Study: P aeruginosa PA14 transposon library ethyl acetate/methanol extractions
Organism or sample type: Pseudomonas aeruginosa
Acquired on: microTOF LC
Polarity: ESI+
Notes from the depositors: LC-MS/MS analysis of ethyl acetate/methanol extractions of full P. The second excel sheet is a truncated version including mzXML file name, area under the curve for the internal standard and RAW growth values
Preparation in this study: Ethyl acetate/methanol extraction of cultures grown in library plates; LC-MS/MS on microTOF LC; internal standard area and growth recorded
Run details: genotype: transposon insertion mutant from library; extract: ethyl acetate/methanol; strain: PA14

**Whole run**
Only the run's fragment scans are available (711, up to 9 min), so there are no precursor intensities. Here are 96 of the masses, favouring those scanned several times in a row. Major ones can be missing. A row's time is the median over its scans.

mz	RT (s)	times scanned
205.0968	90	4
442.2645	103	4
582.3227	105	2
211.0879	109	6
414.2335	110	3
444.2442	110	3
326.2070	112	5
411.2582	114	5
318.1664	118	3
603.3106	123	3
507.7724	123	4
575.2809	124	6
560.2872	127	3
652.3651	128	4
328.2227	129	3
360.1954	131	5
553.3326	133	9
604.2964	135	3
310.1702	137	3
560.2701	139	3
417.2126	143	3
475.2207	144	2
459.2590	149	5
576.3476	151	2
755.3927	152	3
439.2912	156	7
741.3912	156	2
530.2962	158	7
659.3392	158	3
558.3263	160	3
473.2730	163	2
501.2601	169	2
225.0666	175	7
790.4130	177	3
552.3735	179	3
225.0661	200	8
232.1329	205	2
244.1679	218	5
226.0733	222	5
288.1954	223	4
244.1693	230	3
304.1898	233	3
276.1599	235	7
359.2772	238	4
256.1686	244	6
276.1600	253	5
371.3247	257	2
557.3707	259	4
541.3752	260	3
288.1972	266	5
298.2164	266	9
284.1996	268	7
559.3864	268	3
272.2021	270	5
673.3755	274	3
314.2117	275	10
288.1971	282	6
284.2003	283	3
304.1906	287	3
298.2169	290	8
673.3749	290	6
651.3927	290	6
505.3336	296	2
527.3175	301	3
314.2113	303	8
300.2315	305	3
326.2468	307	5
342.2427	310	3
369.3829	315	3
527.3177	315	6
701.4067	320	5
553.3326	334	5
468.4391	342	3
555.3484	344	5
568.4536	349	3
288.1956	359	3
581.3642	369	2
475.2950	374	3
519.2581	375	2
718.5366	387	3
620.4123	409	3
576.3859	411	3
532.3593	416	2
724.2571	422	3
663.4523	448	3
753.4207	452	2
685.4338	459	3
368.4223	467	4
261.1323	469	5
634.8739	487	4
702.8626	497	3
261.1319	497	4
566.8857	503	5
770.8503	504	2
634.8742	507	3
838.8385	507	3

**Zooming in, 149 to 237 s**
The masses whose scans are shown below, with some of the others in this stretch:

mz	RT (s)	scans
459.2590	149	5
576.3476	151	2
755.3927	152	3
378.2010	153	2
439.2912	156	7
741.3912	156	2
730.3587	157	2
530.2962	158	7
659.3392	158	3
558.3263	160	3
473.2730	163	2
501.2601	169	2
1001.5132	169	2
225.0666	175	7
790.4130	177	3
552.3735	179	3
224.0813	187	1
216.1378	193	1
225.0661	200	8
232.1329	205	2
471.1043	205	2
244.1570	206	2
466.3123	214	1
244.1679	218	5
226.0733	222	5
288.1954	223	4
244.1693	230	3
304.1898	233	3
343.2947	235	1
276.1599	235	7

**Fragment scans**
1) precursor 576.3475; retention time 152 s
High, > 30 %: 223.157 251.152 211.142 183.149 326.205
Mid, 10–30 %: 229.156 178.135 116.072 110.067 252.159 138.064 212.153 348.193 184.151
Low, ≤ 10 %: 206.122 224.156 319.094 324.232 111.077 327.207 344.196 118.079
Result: Likely formula C28H45N7O6 ([M+H]+, ion C28H46N7O6+). Class: Polypeptides.
Fragment ions:
116.072 = C5H10NO2+
178.135 = C10H16N3+
183.149 = C10H19N2O+
319.094 = C15H15N2O6+
348.193 = C18H26N3O4+
Chance of each structure for C28H45N7O6 [M+H]+:
CC(C)CC(NC(=O)C1CCCN1C(=O)C(CC(C)C)NC(=O)C(N)Cc1cnc[nH]1)C(=O)N1CCCC1C(=O)O, p=0.13
CCC(C)C(NC(=O)C1CCCN1C(=O)C(NC(=O)C(N)Cc1cnc[nH]1)C(C)CC)C(=O)N1CCCC1C(=O)O (in silico), p=0.04
CCC(C)C(NC(=O)C(N)Cc1cnc[nH]1)C(=O)N1CCCC1C(=O)NC(CC(C)C)C(=O)N1CCCC1C(=O)O (in silico), p=0.03
none of these, p=0.80

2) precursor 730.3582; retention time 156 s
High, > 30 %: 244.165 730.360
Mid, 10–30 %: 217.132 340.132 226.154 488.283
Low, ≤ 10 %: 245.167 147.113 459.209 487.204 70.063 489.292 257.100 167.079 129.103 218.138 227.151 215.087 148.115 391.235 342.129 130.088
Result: Likely formula C35H51N7O8S ([M+H]+, ion C35H52N7O8S+).
Fragment ions:
147.113 = C6H15N2O2+
217.132 = C13H17N2O+
226.154 = C11H20N3O2+
244.165 = C11H22N3O3+
730.360 = C35H52N7O8S+ precursor
Chance of each structure for C35H51N7O8S [M+H]+:
CSCCC(NC(=O)C1CCC(=O)N1)C(=O)N1CCCC1C(=O)NC(Cc1ccccc1)C(=O)N1CCCC1C(=O)NC(CCCCN)C(=O)O (in silico), p=0.22
none of these, p=0.78

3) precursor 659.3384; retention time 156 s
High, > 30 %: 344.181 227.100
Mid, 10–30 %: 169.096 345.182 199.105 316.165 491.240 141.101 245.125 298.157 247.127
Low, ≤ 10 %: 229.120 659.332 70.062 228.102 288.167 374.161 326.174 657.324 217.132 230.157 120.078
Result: Likely formula C32H46N6O9 ([M+H]+, ion C32H47N6O9+). Class: Carboxylic acids and derivatives.
Fragment ions:
120.078 = C3H10N3O2+
141.101 = C7H13N2O+
169.096 = C8H13N2O2+
199.105 = C4H15N4O5+
245.125 = C9H17N4O4+
374.161 = C20H24NO6+
Chance of each structure for C32H46N6O9 [M+H]+:
CC(N)C(=O)N1CCCC1C(=O)NC(Cc1ccccc1)C(=O)N1CCCC1C(=O)NC(CCC(=O)O)C(=O)NC(C(=O)O)C(C)C (in silico), p=0.23
none of these, p=0.77

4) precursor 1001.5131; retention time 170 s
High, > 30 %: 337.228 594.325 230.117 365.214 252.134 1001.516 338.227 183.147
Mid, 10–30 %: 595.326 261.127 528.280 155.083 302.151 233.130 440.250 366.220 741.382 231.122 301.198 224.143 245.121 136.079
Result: Likely formula C50H68N10O12 ([M+H]+, ion C50H69N10O12+).
Fragment ions:
155.083 = C7H11N2O2+
224.143 = C16H18N+
1001.516 = C50H69N10O12+ precursor
Chance of each structure for C50H68N10O12 [M+H]+:
CCC(C)C(NC(=O)C1CCCN1C(=O)CNC(=O)C1CCCN1C(=O)C(Cc1ccccc1)NC(=O)C1CCCN1C(=O)C(N)Cc1ccc(O)cc1)C(=O)N1CCCC1C(=O)NC(CC(N)=O)C(=O)O, p=0.48
none of these, p=0.52

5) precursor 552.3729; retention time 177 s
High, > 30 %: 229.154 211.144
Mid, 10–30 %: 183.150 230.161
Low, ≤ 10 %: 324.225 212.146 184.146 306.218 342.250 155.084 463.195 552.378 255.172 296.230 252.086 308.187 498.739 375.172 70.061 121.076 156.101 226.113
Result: Likely formula C28H49N5O6 ([M+H]+, ion C28H50N5O6+).
Fragment ions:
183.150 = C10H19N2O+
211.144 = C11H19N2O2+
229.154 = C11H21N2O3+
552.378 = C28H50N5O6+ precursor
Chance of each structure for C28H49N5O6 [M+H]+:
CC(C)CC(N)C(=O)N1CCCC1C(=O)NC(CC(C)C)C(=O)N1CCCC1C(=O)NC(CC(C)C)C(=O)O, p=0.33
CCC(C)C(N)C(=O)N1CCCC1C(=O)NC(C(=O)N1CCCC1C(=O)NC(C(=O)O)C(C)CC)C(C)CC (in silico), p=0.10
none of these, p=0.57

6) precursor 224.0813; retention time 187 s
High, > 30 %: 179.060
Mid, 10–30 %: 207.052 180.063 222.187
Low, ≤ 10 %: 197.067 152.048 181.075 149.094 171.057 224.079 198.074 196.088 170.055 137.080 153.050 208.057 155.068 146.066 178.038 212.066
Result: [M+H]+ of C13H9N3O: phenazine-1-carboxamide, NC(=O)c1cccc2nc3ccccc3nc12. Class: Diazanaphthalenes.
Fragment ions:
152.048 = C11H6N+ (loss of C2H4N2O)
171.057 = C10H7N2O+ (loss of C3H3N)
179.060 = C12H7N2+ (loss of CH3NO)
181.075 = C12H9N2+ (loss of HNCO)
Chance of each structure for C13H9N3O [M+H]+:
phenazine-1-carboxamide, NC(=O)c1cccc2nc3ccccc3nc12, p=0.93
none of these, p=0.07

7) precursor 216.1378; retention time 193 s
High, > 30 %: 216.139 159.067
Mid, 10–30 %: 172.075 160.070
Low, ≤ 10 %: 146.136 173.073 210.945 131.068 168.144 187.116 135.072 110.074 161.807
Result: Likely formula C14H17NO ([M+H]+, ion C14H18NO+).
Fragment ions:
172.075 = C11H10NO+ (loss of C3H8)
216.139 = C14H18NO+ precursor

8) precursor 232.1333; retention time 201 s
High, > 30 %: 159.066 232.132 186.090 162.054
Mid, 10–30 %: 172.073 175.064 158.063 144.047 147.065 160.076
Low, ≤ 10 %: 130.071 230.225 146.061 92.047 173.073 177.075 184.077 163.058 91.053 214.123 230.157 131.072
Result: Likely formula C14H17NO2 ([M+H]+, ion C14H18NO2+). Class: Quinolines and derivatives.
Fragment ions:
91.053 = C7H7+
146.061 = C9H8NO+ (loss of C5H10O)
160.076 = C10H10NO+ (loss of C4H8O)
162.054 = C9H8NO2+ (loss of C5H10)
184.077 = C12H10NO+
186.090 = C12H12NO+ (loss of C2H6O)
214.123 = C14H16NO+ (loss of H2O)
232.132 = C14H18NO2+ precursor
Chance of each structure for C14H17NO2 [M+H]+:
1-hydroxy-2-pentylquinolin-4-one, CCCCCc1cc(=O)c2ccccc2n1O, p=0.50
none of these, p=0.50

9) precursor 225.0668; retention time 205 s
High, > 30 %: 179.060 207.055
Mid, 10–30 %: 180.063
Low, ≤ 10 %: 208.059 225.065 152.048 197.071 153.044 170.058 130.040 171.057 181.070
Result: [M+H]+ of C13H8N2O2: phenazine-1-carboxylic acid, O=C(O)c1cccc2nc3ccccc3nc12. Class: Diazanaphthalenes.
Fragment ions:
152.048 = C11H6N+ (loss of C2H3NO2)
179.060 = C12H7N2+ (loss of CH2O2)
197.071 = C12H9N2O+ (loss of CO)
207.055 = C13H7N2O+ (loss of H2O)
225.065 = C13H9N2O2+ precursor
Chance of each structure for C13H8N2O2 [M+H]+:
phenazine-1-carboxylic acid, O=C(O)c1cccc2nc3ccccc3nc12, p=0.96
none of these, p=0.04

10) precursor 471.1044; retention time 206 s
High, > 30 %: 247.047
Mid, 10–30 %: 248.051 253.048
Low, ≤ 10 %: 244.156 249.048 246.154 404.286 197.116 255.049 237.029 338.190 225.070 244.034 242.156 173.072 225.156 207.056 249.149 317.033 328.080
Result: Comes out with scan 9, and the two masses fit one molecule, C13H8N2O2, as [M+H]+ there and [2M+Na]+ here. So this ion is probably C26H16N4NaO4+.

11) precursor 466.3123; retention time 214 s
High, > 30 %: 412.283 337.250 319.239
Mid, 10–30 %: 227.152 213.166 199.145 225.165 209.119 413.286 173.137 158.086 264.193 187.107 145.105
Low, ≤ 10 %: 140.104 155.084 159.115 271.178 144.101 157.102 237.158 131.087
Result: [M+H]+ of C26H43NO6: glycocholic acid, CC(CCC(=O)NCC(=O)O)C1CCC2C3C(O)CC4CC(O)CCC4(C)C3CC(O)C12C, or an isomer much like it. Class: Steroids and steroid derivatives.
Fragment ions:
131.087 = C10H11+
144.101 = C7H14NO2+
155.084 = C12H11+
157.102 = C12H13+
159.115 = C12H15+
209.119 = C12H17O3+
213.166 = C16H21+
225.165 = C17H21+
319.239 = C24H31+
337.250 = C24H33O+
412.283 = C26H38NO3+ (loss of 3 H2O)
Chance of each structure for C26H43NO6 [M+H]+:
glycocholic acid, CC(CCC(=O)NCC(=O)O)C1CCC2C3C(O)CC4CC(O)CCC4(C)C3CC(O)C12C, p=0.48
CC(CCC(=O)NCC(=O)O)C1CCC2C3(O)CCC4CC(O)CCC4(C)C3CC(O)C12C, p=0.08
glycohyocholic acid, CC(CCC(=O)NCC(=O)O)C1CCC2C3C(O)C(O)C4CC(O)CCC4(C)C3CCC12C, p=0.05
none of these, p=0.39

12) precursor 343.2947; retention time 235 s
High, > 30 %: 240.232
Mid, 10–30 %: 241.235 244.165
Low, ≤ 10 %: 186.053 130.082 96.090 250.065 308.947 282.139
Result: Composition C19H39N2O3+; not identified further. Class: Carboxylic acids and derivatives.
Fragment ions:
240.232 = C15H30NO+

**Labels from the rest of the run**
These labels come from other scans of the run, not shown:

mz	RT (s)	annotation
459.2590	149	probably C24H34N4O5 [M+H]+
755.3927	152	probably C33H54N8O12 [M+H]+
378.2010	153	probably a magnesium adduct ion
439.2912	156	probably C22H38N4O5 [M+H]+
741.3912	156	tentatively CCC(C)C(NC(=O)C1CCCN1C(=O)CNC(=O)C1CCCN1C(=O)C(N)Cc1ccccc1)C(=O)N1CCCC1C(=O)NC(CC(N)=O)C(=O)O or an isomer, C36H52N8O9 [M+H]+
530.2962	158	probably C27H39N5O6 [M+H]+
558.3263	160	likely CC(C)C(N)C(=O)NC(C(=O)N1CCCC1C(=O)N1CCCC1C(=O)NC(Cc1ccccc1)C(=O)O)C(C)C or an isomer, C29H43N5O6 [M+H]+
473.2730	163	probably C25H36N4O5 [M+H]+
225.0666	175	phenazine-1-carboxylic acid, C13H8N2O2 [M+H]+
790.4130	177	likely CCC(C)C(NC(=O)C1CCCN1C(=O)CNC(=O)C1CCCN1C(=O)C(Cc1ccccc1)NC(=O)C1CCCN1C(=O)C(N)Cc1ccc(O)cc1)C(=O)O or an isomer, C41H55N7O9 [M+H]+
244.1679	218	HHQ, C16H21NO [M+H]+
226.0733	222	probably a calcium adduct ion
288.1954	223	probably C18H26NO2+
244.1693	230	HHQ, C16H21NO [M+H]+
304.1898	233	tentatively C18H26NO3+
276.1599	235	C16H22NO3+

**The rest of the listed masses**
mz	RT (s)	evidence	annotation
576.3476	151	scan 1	probably C28H45N7O6 [M+H]+
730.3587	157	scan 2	probably C35H51N7O8S [M+H]+
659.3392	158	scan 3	probably C32H46N6O9 [M+H]+
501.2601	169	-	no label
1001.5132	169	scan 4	probably C50H68N10O12 [M+H]+
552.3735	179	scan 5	probably C28H49N5O6 [M+H]+
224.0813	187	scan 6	phenazine-1-carboxamide, C13H9N3O [M+H]+
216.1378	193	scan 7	probably C14H17NO [M+H]+
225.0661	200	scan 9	phenazine-1-carboxylic acid, C13H8N2O2 [M+H]+
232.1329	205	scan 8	probably C14H17NO2 [M+H]+
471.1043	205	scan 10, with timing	probably [2M+Na]+ of the molecule that gives 225.0661 (phenazine-1-carboxylic acid)
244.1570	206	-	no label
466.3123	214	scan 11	glycocholic acid or an isomer, C26H43NO6 [M+H]+
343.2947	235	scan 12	C19H39N2O3+

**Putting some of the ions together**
- At 200 s, 2 masses probably come from one molecule, phenazine-1-carboxylic acid (C13H8N2O2): 225.0661 [M+H]+ and 471.1043 [2M+Na]+.